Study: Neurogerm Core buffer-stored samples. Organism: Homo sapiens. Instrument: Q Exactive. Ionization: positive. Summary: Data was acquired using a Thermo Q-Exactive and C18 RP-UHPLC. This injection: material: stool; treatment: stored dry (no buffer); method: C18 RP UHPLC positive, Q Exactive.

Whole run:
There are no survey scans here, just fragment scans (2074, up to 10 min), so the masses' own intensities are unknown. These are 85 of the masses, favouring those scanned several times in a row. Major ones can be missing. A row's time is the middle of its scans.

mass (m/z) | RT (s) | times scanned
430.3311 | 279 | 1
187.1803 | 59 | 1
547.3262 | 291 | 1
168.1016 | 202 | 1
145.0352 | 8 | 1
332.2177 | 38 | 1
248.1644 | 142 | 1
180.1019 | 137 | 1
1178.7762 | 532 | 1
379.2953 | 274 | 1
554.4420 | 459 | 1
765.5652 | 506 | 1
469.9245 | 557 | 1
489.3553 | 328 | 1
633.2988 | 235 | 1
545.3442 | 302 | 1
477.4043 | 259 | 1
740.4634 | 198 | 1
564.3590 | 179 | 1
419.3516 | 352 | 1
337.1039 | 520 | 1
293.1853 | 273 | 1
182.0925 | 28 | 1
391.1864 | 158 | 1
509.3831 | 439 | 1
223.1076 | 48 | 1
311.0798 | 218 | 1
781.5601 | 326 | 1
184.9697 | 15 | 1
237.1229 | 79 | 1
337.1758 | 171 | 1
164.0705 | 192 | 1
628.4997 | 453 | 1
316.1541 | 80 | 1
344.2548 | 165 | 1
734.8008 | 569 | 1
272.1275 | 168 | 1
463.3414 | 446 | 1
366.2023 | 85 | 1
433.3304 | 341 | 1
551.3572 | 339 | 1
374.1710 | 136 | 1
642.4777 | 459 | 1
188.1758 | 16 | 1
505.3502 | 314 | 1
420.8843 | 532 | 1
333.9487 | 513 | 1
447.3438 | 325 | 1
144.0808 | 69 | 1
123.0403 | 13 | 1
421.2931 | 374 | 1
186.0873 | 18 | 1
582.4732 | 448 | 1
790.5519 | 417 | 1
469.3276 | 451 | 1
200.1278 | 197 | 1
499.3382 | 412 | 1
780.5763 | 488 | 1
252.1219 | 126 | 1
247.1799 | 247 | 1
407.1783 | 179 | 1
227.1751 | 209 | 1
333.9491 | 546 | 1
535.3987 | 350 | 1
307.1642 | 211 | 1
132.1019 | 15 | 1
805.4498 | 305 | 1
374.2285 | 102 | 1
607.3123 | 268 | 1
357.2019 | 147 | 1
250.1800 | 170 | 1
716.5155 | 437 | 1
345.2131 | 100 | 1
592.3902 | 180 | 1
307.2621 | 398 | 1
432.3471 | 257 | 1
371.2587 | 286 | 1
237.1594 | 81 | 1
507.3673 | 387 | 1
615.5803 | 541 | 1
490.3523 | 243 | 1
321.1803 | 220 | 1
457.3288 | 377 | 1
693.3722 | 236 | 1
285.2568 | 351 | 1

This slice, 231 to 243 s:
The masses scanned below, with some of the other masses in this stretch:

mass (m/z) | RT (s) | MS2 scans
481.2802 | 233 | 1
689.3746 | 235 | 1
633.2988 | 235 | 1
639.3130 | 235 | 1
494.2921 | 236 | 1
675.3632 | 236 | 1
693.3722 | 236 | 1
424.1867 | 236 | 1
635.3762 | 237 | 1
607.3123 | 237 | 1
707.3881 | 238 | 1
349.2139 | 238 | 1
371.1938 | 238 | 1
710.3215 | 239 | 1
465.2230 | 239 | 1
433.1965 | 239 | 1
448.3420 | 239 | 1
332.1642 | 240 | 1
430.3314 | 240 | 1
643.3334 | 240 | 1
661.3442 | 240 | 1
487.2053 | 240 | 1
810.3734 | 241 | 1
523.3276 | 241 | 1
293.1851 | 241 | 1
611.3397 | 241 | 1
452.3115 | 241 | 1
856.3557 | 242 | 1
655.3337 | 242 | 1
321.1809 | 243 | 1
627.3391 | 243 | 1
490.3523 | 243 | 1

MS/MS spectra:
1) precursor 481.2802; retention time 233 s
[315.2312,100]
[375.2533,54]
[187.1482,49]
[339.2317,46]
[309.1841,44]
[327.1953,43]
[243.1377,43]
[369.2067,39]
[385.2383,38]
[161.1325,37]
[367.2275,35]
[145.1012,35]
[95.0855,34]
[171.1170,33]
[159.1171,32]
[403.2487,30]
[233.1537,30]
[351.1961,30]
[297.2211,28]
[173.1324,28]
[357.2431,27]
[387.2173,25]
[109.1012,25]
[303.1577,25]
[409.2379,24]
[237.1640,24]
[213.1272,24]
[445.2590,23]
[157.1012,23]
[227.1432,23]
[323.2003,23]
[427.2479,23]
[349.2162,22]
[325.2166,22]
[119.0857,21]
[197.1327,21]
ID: Best ion formula, uncertain: C26H41O8+.
Peaks: 95.0855 = C7H11+ | 109.1012 = C8H13+ | 119.0857 = C9H11+ | 145.1012 = C11H13+ | 157.1012 = C12H13+ | 159.1171 = C12H15+ | 161.1325 = C12H17+ | 171.1170 = C13H15+ | 173.1324 = C13H17+ | 187.1482 = C14H19+ | 197.1327 = C15H17+ | 213.1272 = C15H17O+ | 227.1432 = C16H19O+ | 233.1537 = C15H21O2+ | 237.1640 = C18H21+ | 243.1377 = C16H19O2+ | 297.2211 = C21H29O+ (loss of C5H12O7) | 303.1577 = C18H23O4+ (loss of C8H18O4) | 315.2312 = C21H31O2+ (loss of C5H10O6) | 339.2317 = C23H31O2+ | 349.2162 = C24H29O2+ | 351.1961 = C23H27O3+ | 357.2431 = C23H33O3+ (loss of C3H8O5) | 367.2275 = C24H31O3+ | 369.2067 = C23H29O4+ | 375.2533 = C23H35O4+ (loss of C3H6O4) | 385.2383 = C24H33O4+ | 387.2173 = C23H31O5+ | 403.2487 = C24H35O5+ (loss of C2H6O3) | 409.2379 = C26H33O4+ | 427.2479 = C26H35O5+ (loss of 3 H2O) | 445.2590 = C26H37O6+ (loss of 2 H2O)

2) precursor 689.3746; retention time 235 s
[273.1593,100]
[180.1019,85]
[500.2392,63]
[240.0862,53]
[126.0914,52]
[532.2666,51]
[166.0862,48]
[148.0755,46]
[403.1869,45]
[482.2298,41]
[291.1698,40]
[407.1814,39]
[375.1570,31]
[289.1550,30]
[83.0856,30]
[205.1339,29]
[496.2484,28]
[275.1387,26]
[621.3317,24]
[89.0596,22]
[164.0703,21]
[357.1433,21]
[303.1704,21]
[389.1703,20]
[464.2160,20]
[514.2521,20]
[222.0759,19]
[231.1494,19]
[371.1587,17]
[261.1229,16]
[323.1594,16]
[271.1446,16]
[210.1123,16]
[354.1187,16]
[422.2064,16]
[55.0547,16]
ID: Low-mass fragments fit 126.0914 C7H12NO+, 89.0596 C4H9O2+, 83.0856 C6H11+, 55.0547 C4H7+. Possible markers: 89.0596 (polyethylene glycol unit). Formula: undetermined. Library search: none.

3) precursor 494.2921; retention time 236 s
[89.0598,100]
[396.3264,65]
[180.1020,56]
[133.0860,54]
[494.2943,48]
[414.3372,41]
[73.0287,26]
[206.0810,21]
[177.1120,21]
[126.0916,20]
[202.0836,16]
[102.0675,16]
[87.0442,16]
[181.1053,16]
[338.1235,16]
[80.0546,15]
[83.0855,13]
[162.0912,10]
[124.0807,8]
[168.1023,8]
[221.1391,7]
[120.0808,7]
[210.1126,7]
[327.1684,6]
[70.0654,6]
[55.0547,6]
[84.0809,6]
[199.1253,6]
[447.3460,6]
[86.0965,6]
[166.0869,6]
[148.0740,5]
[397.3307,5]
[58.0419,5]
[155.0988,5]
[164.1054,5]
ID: Best ion formula, uncertain: C27H44NO5S+. This scan alone may not settle the call.
Peaks: 55.0547 = C4H7+ | 70.0654 = C4H8N+ | 73.0287 = C3H5O2+ | 83.0855 = C6H11+ | 84.0809 = C5H10N+ | 86.0965 = C5H12N+ | 87.0442 = C4H7O2+ | 120.0808 = C8H10N+ | 126.0916 = C7H12NO+ | 162.0912 = C10H12NO+ | 166.0869 = C9H12NO2+ | 168.1023 = C9H14NO2+ | 180.1020 = C10H14NO2+ | 206.0810 = C11H12NO3+ | 210.1126 = C11H16NO3+ | 396.3264 = C27H42NO+ (loss of H2O4S) | 414.3372 = C27H44NO2+ (loss of SO3) | 494.2943 = C27H44NO5S+ (precursor)

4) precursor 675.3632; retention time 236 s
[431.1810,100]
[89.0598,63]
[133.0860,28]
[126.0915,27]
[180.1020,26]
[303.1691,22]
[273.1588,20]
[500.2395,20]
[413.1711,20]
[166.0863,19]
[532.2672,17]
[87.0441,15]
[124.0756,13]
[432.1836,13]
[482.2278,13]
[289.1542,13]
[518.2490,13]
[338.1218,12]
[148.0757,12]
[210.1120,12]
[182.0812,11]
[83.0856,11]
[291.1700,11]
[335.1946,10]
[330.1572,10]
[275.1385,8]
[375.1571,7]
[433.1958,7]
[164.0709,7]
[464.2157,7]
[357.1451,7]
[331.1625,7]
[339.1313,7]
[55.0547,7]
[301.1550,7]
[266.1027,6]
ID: Low-mass fragments fit 133.0860 C6H13O3+, 126.0915 C7H12NO+, 124.0756 C7H10NO+, 89.0598 C4H9O2+, 87.0441 C4H7O2+, 83.0856 C6H11+, 55.0547 C4H7+. Possible markers: 133.0860 (polyethylene glycol unit), 89.0598 (polyethylene glycol unit). Formula: undetermined. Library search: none.

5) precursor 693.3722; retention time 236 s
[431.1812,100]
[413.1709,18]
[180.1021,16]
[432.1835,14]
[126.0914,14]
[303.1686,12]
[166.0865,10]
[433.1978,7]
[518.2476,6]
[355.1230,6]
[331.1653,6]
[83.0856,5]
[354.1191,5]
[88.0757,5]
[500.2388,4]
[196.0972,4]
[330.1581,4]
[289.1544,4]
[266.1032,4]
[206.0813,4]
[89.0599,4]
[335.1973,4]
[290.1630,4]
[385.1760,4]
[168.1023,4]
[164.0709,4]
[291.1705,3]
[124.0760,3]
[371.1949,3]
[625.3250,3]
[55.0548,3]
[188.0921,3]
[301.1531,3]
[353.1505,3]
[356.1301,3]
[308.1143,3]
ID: Low-mass fragments fit 126.0914 C7H12NO+, 83.0856 C6H11+. Formula: undetermined. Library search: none.

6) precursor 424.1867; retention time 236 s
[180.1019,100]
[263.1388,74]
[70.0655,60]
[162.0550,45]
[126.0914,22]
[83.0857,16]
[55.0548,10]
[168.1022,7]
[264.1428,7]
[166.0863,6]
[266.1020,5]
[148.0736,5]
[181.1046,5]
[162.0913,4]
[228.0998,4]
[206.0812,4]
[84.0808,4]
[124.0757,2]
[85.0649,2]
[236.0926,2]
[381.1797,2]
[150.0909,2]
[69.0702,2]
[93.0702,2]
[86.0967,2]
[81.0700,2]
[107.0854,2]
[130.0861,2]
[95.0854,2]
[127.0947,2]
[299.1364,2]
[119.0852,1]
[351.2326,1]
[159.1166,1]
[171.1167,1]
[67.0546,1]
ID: Tentative formulas, best first: C23H26N3O5+, score 0.72. Top candidate: [M+H]+ of C23H25N3O5. If C23H26N3O5+: fragments: 266.1020 C13H16NO5+, 263.1388 C14H19N2O3+, 180.1019 C10H14NO2+, 168.1022 C9H14NO2+, 166.0863 C9H12NO2+, 162.0913 C10H12NO+, 162.0550 C9H8NO2+, 126.0914 C7H12NO+, 83.0857 C6H11+, 70.0655 C4H8N+, 55.0548 C4H7+. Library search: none.

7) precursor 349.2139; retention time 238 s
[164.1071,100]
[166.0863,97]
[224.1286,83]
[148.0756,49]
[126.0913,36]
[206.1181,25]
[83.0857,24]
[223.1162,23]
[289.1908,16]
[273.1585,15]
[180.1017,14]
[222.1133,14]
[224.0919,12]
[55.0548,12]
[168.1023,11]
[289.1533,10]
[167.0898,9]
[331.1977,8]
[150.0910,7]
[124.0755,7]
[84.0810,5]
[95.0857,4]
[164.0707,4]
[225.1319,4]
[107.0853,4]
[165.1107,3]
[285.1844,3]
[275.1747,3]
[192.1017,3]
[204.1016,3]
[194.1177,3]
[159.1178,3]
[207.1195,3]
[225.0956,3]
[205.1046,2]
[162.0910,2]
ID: Low-mass fragments fit 164.1071 C10H14NO+, 83.0857 C6H11+, 55.0548 C4H7+. Formula: undetermined. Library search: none.

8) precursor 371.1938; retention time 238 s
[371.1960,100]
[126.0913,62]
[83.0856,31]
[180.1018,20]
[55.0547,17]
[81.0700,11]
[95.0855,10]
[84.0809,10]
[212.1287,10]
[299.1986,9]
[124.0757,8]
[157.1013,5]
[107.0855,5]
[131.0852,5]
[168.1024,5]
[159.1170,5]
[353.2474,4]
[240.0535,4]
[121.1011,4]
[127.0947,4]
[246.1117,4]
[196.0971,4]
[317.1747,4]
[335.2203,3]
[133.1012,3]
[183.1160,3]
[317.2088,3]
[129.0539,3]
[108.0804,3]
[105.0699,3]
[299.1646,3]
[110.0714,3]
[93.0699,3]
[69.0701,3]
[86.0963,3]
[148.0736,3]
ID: Low-mass fragments fit 159.1170 C12H15+, 157.1013 C12H13+, 133.1012 C10H13+, 131.0852 C10H11+, 126.0913 C7H12NO+, 124.0757 C7H10NO+, 121.1011 C9H13+, 107.0855 C8H11+, 95.0855 C7H11+, 84.0809 C5H10N+, 83.0856 C6H11+, 81.0700 C6H9+, 55.0547 C4H7+. Possible markers: 84.0809 (lysine or pipecolate immonium). Formula: undetermined. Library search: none.

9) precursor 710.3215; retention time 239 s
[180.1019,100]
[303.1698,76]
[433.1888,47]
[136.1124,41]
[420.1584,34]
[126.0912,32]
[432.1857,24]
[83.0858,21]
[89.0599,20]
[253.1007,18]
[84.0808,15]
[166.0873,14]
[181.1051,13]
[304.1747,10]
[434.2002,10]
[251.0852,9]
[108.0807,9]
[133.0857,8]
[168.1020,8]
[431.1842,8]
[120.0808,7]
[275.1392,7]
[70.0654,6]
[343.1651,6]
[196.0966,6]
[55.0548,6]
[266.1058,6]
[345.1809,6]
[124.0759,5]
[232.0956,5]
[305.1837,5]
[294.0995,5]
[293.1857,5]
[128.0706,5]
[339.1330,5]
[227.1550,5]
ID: Low-mass fragments fit 136.1124 C9H14N+, 128.0706 C6H10NO2+, 124.0759 C7H10NO+, 120.0808 C8H10N+, 108.0807 C7H10N+, 89.0599 C4H9O2+, 84.0808 C5H10N+, 83.0858 C6H11+, 70.0654 C4H8N+, 55.0548 C4H7+. Possible markers: 89.0599 (polyethylene glycol unit), 84.0808 (lysine or pipecolate immonium). Formula: undetermined. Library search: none.

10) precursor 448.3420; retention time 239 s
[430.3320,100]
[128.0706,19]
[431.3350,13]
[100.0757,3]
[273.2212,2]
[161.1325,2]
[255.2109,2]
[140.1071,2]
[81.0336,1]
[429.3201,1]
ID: Composition C27H46NO4+; not identified further. Likely class: Steroids and steroid derivatives.
Peaks: 128.0706 = C6H10NO2+ | 430.3320 = C27H44NO3+ (loss of H2O)

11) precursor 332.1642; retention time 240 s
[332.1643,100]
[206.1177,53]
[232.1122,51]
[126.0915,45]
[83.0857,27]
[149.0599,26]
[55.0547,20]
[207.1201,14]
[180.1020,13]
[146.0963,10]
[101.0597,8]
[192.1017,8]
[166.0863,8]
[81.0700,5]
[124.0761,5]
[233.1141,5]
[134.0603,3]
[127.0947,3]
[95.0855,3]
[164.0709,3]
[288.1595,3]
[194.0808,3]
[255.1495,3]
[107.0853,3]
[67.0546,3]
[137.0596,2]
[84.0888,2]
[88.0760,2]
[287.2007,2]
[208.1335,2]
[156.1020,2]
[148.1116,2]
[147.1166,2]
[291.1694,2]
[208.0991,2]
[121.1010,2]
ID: Tentative formulas, best first: C22H22NO2+, score 0.79. Top candidate: [M+H]+ of C22H21NO2. If C22H22NO2+: fragment formulas: 232.1122 C17H14N+, 206.1177 C12H16NO2+, 192.1017 C11H14NO2+, 180.1020 C10H14NO2+, 166.0863 C9H12NO2+, 164.0709 C9H10NO2+, 149.0599 C9H9O2+, 146.0963 C10H12N+, 137.0596 C8H9O2+, 134.0603 C8H8NO+, 126.0915 C7H12NO+, 124.0761 C7H10NO+, 107.0853 C8H11+, 101.0597 C5H9O2+, 95.0855 C7H11+, 88.0760 C4H10NO+, 83.0857 C6H11+, 81.0700 C6H9+, 67.0546 C5H7+, 55.0547 C4H7+. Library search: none.

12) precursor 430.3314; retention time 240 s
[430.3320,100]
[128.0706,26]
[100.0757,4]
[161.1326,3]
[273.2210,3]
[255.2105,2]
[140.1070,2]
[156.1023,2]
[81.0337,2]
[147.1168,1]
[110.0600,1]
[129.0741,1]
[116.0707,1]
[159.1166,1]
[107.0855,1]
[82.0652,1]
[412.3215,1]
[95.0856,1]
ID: Composition C27H44NO3+; not identified further.
Peaks: 81.0337 = C5H5O+ | 100.0757 = C5H10NO+ | 128.0706 = C6H10NO2+ | 140.1070 = C8H14NO+ | 156.1023 = C8H14NO2+ | 161.1326 = C12H17+ | 255.2105 = C19H27+ (loss of C8H17NO3) | 273.2210 = C19H29O+ (loss of C8H15NO2) | 430.3320 = C27H44NO3+ (precursor)

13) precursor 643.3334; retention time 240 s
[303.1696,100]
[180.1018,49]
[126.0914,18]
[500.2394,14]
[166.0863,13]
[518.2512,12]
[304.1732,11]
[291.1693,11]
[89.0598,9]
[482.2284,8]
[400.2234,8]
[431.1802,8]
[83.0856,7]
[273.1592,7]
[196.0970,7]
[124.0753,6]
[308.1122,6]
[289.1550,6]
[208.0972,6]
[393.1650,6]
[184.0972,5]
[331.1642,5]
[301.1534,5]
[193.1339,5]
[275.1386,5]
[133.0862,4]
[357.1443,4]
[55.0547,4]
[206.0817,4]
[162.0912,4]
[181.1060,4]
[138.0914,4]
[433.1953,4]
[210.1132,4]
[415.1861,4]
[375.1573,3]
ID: Ion C33H47N4O9+, likely [M+H]+ of C33H46N4O9; structure open.
Peaks: 55.0547 = C4H7+ | 83.0856 = C6H11+ | 124.0753 = C7H10NO+ | 126.0914 = C7H12NO+ | 166.0863 = C9H12NO2+ | 180.1018 = C10H14NO2+ | 184.0972 = C9H14NO3+ | 193.1339 = C11H17N2O+ | 196.0970 = C10H14NO3+ | 208.0972 = C11H14NO3+ | 273.1592 = C16H21N2O2+ | 275.1386 = C15H19N2O3+ | 289.1550 = C16H21N2O3+ | 291.1693 = C16H23N2O3+ | 301.1534 = C17H21N2O3+ | 303.1696 = C17H23N2O3+ | 308.1122 = C15H18NO6+ | 331.1642 = C18H23N2O4+ | 357.1443 = C19H21N2O5+ | 393.1650 = C19H25N2O7+ | 400.2234 = C22H30N3O4+ | 431.1802 = C22H27N2O7+ | 482.2284 = C26H32N3O6+ (loss of C7H15NO3) | 500.2394 = C26H34N3O7+ (loss of C7H13NO2)

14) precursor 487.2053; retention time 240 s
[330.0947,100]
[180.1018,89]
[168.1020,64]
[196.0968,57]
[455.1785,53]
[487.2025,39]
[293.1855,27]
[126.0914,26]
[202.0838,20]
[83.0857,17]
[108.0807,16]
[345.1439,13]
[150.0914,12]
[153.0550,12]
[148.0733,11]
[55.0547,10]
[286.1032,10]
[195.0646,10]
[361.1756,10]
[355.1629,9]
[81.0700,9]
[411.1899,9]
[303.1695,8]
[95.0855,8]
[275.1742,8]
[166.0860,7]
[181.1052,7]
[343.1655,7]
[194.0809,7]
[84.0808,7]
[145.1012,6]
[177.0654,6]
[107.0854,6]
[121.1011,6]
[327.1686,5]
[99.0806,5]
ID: Mass differences fit CH4O to 455.1785. Low-mass fragments fit 153.0550 C8H9O3+, 150.0914 C9H12NO+, 145.1012 C11H13+, 126.0914 C7H12NO+, 121.1011 C9H13+, 108.0807 C7H10N+, 107.0854 C8H11+, 99.0806 C6H11O+, 95.0855 C7H11+, 84.0808 C5H10N+, 83.0857 C6H11+, 81.0700 C6H9+, 55.0547 C4H7+. Formula: undetermined. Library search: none.

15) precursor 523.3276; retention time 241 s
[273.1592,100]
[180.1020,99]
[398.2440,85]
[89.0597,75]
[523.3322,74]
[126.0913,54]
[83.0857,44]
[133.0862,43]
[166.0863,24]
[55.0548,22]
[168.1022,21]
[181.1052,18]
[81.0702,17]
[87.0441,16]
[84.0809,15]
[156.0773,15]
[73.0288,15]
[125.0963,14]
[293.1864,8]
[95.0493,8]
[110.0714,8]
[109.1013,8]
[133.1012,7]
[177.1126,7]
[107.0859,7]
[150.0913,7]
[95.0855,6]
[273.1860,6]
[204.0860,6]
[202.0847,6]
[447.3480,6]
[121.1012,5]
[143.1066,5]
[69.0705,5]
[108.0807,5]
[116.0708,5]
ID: Low-mass fragments fit 150.0913 C9H12NO+, 133.1012 C10H13+, 133.0862 C6H13O3+, 125.0963 C8H13O+, 121.1012 C9H13+, 109.1013 C8H13+, 107.0859 C8H11+, 95.0855 C7H11+, 95.0493 C6H7O+, 89.0597 C4H9O2+, 87.0441 C4H7O2+, 84.0809 C5H10N+, 83.0857 C6H11+, 81.0702 C6H9+, 73.0288 C3H5O2+, 55.0548 C4H7+. Possible markers: 133.0862 (polyethylene glycol unit), 89.0597 (polyethylene glycol unit), 84.0809 (lysine or pipecolate immonium). Formula: undetermined. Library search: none.

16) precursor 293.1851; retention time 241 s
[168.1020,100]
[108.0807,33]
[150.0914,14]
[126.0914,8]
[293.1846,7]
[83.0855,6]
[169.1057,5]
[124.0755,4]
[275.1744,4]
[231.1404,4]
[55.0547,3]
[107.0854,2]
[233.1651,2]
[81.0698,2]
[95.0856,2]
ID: Composition C16H25N2O3+; not identified further.
Peaks: 83.0855 = C6H11+ | 108.0807 = C7H10N+ (loss of C9H15NO3) | 124.0755 = C7H10NO+ (loss of C9H15NO2) | 126.0914 = C7H12NO+ (loss of C9H13NO2) | 150.0914 = C9H12NO+ (loss of C7H13NO2) | 168.1020 = C9H14NO2+ (loss of C7H11NO) | 275.1744 = C16H23N2O2+ (loss of H2O) | 293.1846 = C16H25N2O3+ (precursor)

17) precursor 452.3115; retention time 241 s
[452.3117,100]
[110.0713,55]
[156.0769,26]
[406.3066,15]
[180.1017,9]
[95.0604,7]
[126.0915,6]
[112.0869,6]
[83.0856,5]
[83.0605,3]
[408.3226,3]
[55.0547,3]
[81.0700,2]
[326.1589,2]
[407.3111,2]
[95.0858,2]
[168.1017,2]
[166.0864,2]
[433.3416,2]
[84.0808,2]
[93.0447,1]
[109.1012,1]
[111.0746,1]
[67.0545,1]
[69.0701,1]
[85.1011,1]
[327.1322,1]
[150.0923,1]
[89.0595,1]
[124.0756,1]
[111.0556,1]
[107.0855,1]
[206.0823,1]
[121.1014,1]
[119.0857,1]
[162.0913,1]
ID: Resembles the [M+H]+ spectrum of FA 18:2 amide of histidine (m/z 418.3064); the precursor differs by +H2O2. Likely C24H41N3O5, observed as [M+H]+. The formula is firmer than the structure.
Peaks: 81.0700 = C6H9+ | 83.0605 = C4H7N2+ | 93.0447 = C5H5N2+ | 95.0604 = C5H7N2+ | 95.0858 = C7H11+ | 110.0713 = C5H8N3+ | 112.0869 = C5H10N3+ | 119.0857 = C9H11+ | 156.0769 = C6H10N3O2+ | 406.3066 = C23H40N3O3+ (loss of CH2O2) | 452.3117 = C24H42N3O5+ (precursor)

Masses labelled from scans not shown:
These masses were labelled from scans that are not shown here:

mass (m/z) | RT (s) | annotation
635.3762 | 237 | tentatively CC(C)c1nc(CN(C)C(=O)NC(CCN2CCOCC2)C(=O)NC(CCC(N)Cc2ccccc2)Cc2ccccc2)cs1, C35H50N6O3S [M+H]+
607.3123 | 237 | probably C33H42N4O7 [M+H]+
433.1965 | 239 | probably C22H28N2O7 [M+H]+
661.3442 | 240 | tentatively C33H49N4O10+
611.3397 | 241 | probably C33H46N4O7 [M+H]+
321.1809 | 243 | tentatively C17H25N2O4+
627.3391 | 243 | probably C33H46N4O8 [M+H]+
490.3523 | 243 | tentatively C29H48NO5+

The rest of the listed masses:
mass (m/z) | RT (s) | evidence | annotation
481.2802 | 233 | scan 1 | tentatively C26H41O8+
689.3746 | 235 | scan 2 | not assigned
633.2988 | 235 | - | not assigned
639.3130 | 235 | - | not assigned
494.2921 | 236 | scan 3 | tentatively C27H44NO5S+
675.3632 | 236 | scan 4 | not assigned
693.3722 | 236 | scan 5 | not assigned
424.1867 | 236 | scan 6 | not assigned
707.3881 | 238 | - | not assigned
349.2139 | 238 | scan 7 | not assigned
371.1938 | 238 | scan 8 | not assigned
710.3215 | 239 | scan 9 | not assigned
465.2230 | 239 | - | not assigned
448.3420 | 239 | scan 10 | C27H46NO4+
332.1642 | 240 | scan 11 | not assigned
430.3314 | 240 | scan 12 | C27H44NO3+
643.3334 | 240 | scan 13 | probably C33H46N4O9 [M+H]+
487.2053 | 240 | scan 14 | not assigned
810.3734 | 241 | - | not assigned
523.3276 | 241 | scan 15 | not assigned
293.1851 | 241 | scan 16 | C16H25N2O3+
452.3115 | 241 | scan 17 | probably C24H41N3O5 [M+H]+
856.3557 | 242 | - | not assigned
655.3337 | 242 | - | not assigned